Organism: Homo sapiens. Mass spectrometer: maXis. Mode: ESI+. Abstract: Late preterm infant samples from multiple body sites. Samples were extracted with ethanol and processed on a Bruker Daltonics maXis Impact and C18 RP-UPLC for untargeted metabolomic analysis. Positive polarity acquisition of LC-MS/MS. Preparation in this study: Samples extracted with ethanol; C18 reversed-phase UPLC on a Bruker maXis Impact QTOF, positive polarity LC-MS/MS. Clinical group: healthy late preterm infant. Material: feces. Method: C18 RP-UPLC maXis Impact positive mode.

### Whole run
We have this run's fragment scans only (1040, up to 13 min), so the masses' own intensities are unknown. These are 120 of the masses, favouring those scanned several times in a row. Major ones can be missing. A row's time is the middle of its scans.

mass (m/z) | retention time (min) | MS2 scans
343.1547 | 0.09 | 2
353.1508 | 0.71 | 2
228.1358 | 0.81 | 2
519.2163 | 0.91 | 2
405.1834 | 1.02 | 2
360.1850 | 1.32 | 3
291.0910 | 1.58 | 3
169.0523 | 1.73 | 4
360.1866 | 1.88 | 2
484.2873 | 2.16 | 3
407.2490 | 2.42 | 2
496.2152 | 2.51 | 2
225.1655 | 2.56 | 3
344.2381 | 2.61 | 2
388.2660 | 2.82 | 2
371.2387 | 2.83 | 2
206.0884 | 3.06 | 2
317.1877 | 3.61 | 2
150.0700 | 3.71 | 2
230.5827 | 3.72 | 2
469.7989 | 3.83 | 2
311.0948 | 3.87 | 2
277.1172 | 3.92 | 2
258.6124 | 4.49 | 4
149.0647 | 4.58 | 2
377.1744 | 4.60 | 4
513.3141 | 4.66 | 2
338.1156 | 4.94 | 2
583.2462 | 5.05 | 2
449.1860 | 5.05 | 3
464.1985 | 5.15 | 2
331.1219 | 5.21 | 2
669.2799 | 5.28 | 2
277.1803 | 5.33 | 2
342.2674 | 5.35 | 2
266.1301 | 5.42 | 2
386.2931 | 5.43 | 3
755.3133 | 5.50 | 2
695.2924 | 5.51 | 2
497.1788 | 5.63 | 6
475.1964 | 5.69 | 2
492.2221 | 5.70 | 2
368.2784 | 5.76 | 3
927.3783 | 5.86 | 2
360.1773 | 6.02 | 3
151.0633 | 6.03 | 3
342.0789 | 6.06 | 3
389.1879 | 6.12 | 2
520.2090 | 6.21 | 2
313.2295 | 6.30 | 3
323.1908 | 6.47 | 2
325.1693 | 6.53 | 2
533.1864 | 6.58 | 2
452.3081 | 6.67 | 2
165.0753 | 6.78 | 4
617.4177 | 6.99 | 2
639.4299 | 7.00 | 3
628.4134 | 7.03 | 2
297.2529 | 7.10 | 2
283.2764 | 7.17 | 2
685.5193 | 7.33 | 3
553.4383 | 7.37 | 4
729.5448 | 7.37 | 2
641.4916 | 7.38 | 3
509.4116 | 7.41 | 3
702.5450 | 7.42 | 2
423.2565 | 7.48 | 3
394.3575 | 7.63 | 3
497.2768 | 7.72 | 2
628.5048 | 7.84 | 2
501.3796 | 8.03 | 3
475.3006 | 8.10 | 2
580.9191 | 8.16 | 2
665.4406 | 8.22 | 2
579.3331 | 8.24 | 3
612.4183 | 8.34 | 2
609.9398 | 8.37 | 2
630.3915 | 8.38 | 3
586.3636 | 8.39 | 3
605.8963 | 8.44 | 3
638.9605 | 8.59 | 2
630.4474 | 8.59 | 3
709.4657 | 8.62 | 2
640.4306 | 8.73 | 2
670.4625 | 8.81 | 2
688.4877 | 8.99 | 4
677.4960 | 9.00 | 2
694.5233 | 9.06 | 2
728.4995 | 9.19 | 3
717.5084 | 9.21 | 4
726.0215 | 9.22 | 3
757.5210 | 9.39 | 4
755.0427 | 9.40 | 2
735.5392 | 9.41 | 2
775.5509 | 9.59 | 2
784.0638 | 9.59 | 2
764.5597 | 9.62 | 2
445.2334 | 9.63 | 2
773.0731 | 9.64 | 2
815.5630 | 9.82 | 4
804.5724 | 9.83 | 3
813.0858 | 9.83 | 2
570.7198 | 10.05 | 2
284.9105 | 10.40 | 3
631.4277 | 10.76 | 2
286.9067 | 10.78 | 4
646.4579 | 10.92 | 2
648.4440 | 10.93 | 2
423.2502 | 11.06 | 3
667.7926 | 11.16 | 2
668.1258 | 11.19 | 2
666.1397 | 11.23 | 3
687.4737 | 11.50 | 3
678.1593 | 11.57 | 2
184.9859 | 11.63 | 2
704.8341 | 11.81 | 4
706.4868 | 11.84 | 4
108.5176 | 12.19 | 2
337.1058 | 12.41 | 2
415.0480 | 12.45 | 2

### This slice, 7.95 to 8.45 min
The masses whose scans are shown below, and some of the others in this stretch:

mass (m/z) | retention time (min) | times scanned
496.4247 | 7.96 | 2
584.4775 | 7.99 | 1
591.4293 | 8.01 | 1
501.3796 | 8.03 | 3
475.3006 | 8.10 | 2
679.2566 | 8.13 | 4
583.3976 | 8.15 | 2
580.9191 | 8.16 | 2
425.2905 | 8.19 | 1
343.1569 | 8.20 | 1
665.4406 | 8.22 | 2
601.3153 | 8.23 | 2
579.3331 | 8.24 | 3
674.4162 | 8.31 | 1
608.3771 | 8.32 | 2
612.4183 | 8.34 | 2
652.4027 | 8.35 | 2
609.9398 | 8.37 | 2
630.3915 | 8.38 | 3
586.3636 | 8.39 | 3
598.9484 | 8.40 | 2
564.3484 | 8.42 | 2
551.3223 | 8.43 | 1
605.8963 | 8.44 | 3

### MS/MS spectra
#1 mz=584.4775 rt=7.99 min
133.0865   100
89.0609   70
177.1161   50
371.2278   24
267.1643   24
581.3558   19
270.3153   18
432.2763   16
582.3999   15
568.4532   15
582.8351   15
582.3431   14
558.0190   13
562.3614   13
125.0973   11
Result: Ion formula probably C30H66NO9+. A better scan would help confirm this. (p = 0.66).
Peaks:
  89.0609: C4H9O2+
  125.0973: C8H13O+
  133.0865: C6H13O3+
  270.3153: C18H40N+
  371.2278: C16H35O9+

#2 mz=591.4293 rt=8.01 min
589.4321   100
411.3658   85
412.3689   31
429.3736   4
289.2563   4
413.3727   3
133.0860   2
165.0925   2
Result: Ion formula probably C35H59O7+. (p = 0.72).
Peaks:
  411.3658: C29H47O+ (loss of C6H12O6)
  429.3736: C29H49O2+ (loss of C6H10O5)
Structure candidates for C35H58O7 [M+H]+, most likely first:
  CCC(CCC(C)C1CCC2C3C(=O)C=C4CC(OC5OC(CO)C(O)C(O)C5O)CCC4(C)C3CCC12C)C(C)C 29%
  none of these 71%

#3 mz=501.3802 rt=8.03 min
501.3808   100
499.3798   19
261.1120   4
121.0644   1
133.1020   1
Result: Ion formula probably C26H54NaO7+. Another ion of the same compound would help confirm this.

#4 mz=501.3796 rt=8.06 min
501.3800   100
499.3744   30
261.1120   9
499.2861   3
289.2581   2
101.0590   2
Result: Ion formula probably C26H54NaO7+. Another ion of the same compound would help confirm this.

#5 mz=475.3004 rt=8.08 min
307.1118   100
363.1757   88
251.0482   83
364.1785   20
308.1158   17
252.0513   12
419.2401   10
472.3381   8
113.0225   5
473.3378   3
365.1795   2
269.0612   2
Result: Likely formula C28H43O4P ([M+H]+, ion C28H44O4P+). (p = 0.90). Likely class: Organic phosphoric acids and derivatives.
Peaks:
  307.1118: C16H20O4P+ (loss of C12H24)
  363.1757: C20H28O4P+ (loss of C8H16)
  419.2401: C24H36O4P+ (loss of C4H8)

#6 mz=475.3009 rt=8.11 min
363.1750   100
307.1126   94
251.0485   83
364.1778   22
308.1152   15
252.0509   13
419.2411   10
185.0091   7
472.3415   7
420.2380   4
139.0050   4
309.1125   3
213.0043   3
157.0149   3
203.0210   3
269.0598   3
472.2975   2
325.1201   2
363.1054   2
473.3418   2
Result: Likely formula C28H43O4P ([M+H]+, ion C28H44O4P+). (p = 0.90). Likely class: Organic phosphoric acids and derivatives.
Peaks:
  307.1126: C16H20O4P+ (loss of C12H24)
  363.1750: C20H28O4P+ (loss of C8H16)

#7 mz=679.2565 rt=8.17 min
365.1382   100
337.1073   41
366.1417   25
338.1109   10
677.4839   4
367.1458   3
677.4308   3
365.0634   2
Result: Ranked ion formulas (unconfirmed): C33H43O15+ 0.26; C28H43N2O17+ 0.08; C31H44NaO15+ 0.08. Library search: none.

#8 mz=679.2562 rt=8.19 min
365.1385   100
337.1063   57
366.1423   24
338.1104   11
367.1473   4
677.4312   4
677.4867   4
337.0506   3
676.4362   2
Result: Ranked ion formulas (unconfirmed): C33H43O15+ 0.20; C31H44NaO15+ 0.10. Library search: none.

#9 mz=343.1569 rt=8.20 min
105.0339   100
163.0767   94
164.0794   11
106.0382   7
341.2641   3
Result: Tentatively Di(propylene glycol) dibenzoate, CC(COCC(C)OC(=O)c1ccccc1)OC(=O)c1ccccc1 (C20H22O5, [M+H]+). (p = 0.61). Likely class: Benzene and substituted derivatives.
Peaks:
  105.0339: C7H5O+
  163.0767: C10H11O2+ (loss of C10H12O3)
Structure candidates for C20H22O5 [M+H]+, most likely first:
  Di(propylene glycol) dibenzoate, CC(COCC(C)OC(=O)c1ccccc1)OC(=O)c1ccccc1 61%
  2-(2-benzoyloxypropoxy)propyl benzoate, CC(COC(=O)c1ccccc1)OCC(C)OC(=O)c1ccccc1 11%
  3-(3-benzoyloxypropoxy)propyl benzoate, O=C(OCCCOCCCOC(=O)c1ccccc1)c1ccccc1 10%
  2-(1-benzoyloxypropan-2-yloxy)propyl benzoate, CC(COC(=O)c1ccccc1)OC(C)COC(=O)c1ccccc1 9%
  none of these 9%

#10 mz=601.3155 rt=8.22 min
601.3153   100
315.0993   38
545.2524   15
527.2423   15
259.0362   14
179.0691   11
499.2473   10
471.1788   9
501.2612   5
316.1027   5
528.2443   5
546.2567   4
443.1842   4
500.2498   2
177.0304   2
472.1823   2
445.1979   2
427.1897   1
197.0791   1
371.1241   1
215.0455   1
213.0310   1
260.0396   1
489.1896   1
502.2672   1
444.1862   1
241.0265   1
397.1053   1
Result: Likely formula C28H51O10P ([M+Na]+, ion C28H51NaO10P+). A better scan would help confirm this. (p = 0.78).
Peaks:
  443.1842: C19H33NaO8P+ (loss of C9H18O2)
  471.1788: C20H33NaO9P+ (loss of C8H18O)
  527.2423: C24H41NaO9P+ (loss of C4H10O)
  545.2524: C24H43NaO10P+ (loss of C4H8)
  601.3153: precursor

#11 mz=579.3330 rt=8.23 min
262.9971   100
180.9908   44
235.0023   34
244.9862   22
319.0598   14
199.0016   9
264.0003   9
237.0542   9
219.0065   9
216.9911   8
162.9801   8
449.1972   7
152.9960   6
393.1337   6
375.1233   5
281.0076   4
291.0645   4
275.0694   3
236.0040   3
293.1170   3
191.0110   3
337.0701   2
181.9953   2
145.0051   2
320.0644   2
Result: Comes out with scan 10, and the two masses fit one molecule, C28H51O10P, as [M+Na]+ there and [M+H]+ here. So this ion is probably C28H52O10P+.

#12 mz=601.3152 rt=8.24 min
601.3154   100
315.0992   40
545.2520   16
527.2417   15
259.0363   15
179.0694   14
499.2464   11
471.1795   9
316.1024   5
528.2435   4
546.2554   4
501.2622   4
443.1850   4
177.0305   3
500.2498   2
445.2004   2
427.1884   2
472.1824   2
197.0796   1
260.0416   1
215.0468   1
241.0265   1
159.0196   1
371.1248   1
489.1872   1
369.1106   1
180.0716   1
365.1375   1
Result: Likely formula C28H51O10P ([M+Na]+, ion C28H51NaO10P+). A better scan would help confirm this. (p = 0.78).
Peaks:
  427.1884: C19H33NaO7P+ (loss of C9H18O3)
  471.1795: C20H33NaO9P+ (loss of C8H18O)
  527.2417: C24H41NaO9P+ (loss of C4H10O)
  545.2520: C24H43NaO10P+ (loss of C4H8)
  601.3154: precursor

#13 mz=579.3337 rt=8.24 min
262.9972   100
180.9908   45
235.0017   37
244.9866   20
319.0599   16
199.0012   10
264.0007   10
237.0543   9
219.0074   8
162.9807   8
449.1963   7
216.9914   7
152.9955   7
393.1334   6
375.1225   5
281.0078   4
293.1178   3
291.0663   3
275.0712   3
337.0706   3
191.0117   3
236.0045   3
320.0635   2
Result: Comes out with scan 10, and together they fit one molecule, C28H51O10P, as [M+Na]+ there and [M+H]+ here. The ion is then C28H52O10P+.

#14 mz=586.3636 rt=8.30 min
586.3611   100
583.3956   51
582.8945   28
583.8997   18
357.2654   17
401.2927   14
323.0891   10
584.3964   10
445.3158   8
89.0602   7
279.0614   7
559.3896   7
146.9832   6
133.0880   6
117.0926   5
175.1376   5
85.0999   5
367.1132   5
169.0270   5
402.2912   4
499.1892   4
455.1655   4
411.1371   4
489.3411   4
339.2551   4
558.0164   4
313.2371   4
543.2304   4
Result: Small ions: 89.0602 C4H9O2+, 85.0999 C6H13+. Formula: undetermined. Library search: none.

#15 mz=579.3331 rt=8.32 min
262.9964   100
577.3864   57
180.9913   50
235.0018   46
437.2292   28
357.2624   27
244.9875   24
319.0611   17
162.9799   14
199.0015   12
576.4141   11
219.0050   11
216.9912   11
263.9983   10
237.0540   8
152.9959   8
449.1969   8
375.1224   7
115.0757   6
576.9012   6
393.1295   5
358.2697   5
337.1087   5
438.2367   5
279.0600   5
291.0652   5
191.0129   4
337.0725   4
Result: Elutes with scan 10, and together they fit one molecule, C28H51O10P, as [M+Na]+ there and [M+H]+ here. So this ion is probably C28H52O10P+.
Peaks:
  115.0757: C6H11O2+
  152.9959: C3H6O5P+
  162.9799: C4H4O5P+
  180.9913: C4H6O6P+
  216.9912: C7H6O6P+
  219.0050: C7H8O6P+
  244.9875: C8H6O7P+
  337.0725: C12H18O9P+
  337.1087: C13H22O8P+
  357.2624: C20H37O5+
  393.1295: C16H26O9P+ (loss of C12H26O)
  437.2292: C20H38O8P+ (loss of C8H14O2)
  449.1969: C20H34O9P+ (loss of C8H18O)
Structure candidates for C28H51O10P [M+H]+, most likely first:
  CCCCOC(=O)CC(C(=O)OCCCC)P(=O)(OCCCC)C(CC(=O)OCCCC)C(=O)OCCCC (in silico) 10%
  none of these 90%

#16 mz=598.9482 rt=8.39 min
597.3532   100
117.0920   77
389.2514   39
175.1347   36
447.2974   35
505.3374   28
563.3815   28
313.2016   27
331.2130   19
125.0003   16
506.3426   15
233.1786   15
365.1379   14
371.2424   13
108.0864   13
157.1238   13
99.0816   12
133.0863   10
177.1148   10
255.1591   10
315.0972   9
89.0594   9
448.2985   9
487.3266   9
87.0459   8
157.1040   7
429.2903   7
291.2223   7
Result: Small ions: 89.0594 C4H9O2+, 87.0459 C4H7O2+. Formula: undetermined. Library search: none.

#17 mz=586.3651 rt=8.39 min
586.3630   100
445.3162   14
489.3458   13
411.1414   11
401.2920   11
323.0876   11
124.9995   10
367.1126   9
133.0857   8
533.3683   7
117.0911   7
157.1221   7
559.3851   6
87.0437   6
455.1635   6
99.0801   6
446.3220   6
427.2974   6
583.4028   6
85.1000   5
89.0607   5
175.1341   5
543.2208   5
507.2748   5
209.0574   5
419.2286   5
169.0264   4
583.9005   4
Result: Small ions: 89.0607 C4H9O2+, 87.0437 C4H7O2+, 85.1000 C6H13+. Often a marker: 89.0607 (polyethylene glycol unit); isomers are possible. Formula: undetermined. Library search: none.

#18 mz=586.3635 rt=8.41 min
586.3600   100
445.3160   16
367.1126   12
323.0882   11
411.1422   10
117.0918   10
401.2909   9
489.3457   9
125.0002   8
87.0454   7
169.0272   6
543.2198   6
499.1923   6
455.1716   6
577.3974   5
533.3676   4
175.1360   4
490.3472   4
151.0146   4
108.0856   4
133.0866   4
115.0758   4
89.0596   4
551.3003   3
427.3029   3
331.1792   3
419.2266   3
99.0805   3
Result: Small ions: 89.0596 C4H9O2+, 87.0454 C4H7O2+. Often a marker: 89.0596 (polyethylene glycol unit); isomers are possible. Formula: undetermined. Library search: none.

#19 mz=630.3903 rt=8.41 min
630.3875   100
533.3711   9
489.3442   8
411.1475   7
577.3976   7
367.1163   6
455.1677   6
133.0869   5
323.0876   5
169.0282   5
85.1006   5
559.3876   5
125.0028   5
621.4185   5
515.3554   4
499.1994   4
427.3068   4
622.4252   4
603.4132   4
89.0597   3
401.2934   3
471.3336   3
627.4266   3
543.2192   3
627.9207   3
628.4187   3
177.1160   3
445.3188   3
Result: Losses from the precursor: C8H13NO5 to 427.3068. Small ions: 89.0597 C4H9O2+, 85.1006 C6H13+. Often a marker: 89.0597 (polyethylene glycol unit); isomers are possible. Formula: undetermined. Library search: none.

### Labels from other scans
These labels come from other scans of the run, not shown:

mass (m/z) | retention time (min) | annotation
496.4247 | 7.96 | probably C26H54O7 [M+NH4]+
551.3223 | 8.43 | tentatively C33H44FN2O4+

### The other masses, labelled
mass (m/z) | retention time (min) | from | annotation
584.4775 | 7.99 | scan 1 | tentatively C30H66NO9+
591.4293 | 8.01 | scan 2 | tentatively C35H59O7+
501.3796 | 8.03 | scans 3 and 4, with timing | probably [M+Na]+ of the molecule that gives 496.4247 (C26H54O7)
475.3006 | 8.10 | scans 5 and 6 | probably C28H43O4P [M+H]+
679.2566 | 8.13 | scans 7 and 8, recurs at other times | not assigned (perhaps background, or a peak's tail)
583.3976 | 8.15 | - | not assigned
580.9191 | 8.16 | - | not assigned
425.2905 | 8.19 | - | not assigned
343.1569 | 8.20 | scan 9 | tentatively Di(propylene glycol) dibenzoate, C20H22O5 [M+H]+, usually a lab contaminant
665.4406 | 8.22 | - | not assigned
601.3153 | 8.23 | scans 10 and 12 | probably C28H51O10P [M+Na]+
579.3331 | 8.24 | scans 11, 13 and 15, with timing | probably [M+H]+ of the molecule that gives 601.3153 (C28H51O10P)
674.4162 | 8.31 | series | likely an ethoxylated polymer, in a series 44.026 Da apart in neutral mass
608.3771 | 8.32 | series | likely an ethoxylated polymer, in a series 44.026 Da apart in neutral mass
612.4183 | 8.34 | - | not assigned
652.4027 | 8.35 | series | likely an ethoxylated polymer, in a series 44.026 Da apart in neutral mass
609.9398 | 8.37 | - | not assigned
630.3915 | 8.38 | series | likely an ethoxylated polymer, in a series 44.026 Da apart in neutral mass
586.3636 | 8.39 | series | likely an ethoxylated polymer, in a series 44.026 Da apart in neutral mass
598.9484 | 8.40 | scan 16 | not assigned
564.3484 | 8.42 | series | likely an ethoxylated polymer, in a series 44.026 Da apart in neutral mass
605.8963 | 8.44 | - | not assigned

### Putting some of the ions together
- At 7.96 min, 2 masses probably come from one molecule, C26H54O7: 496.4247 [M+NH4]+ and 501.3796 [M+Na]+.
- At 8.23 min, 2 masses probably come from one molecule, C28H51O10P: 601.3153 [M+Na]+ and 579.3331 [M+H]+.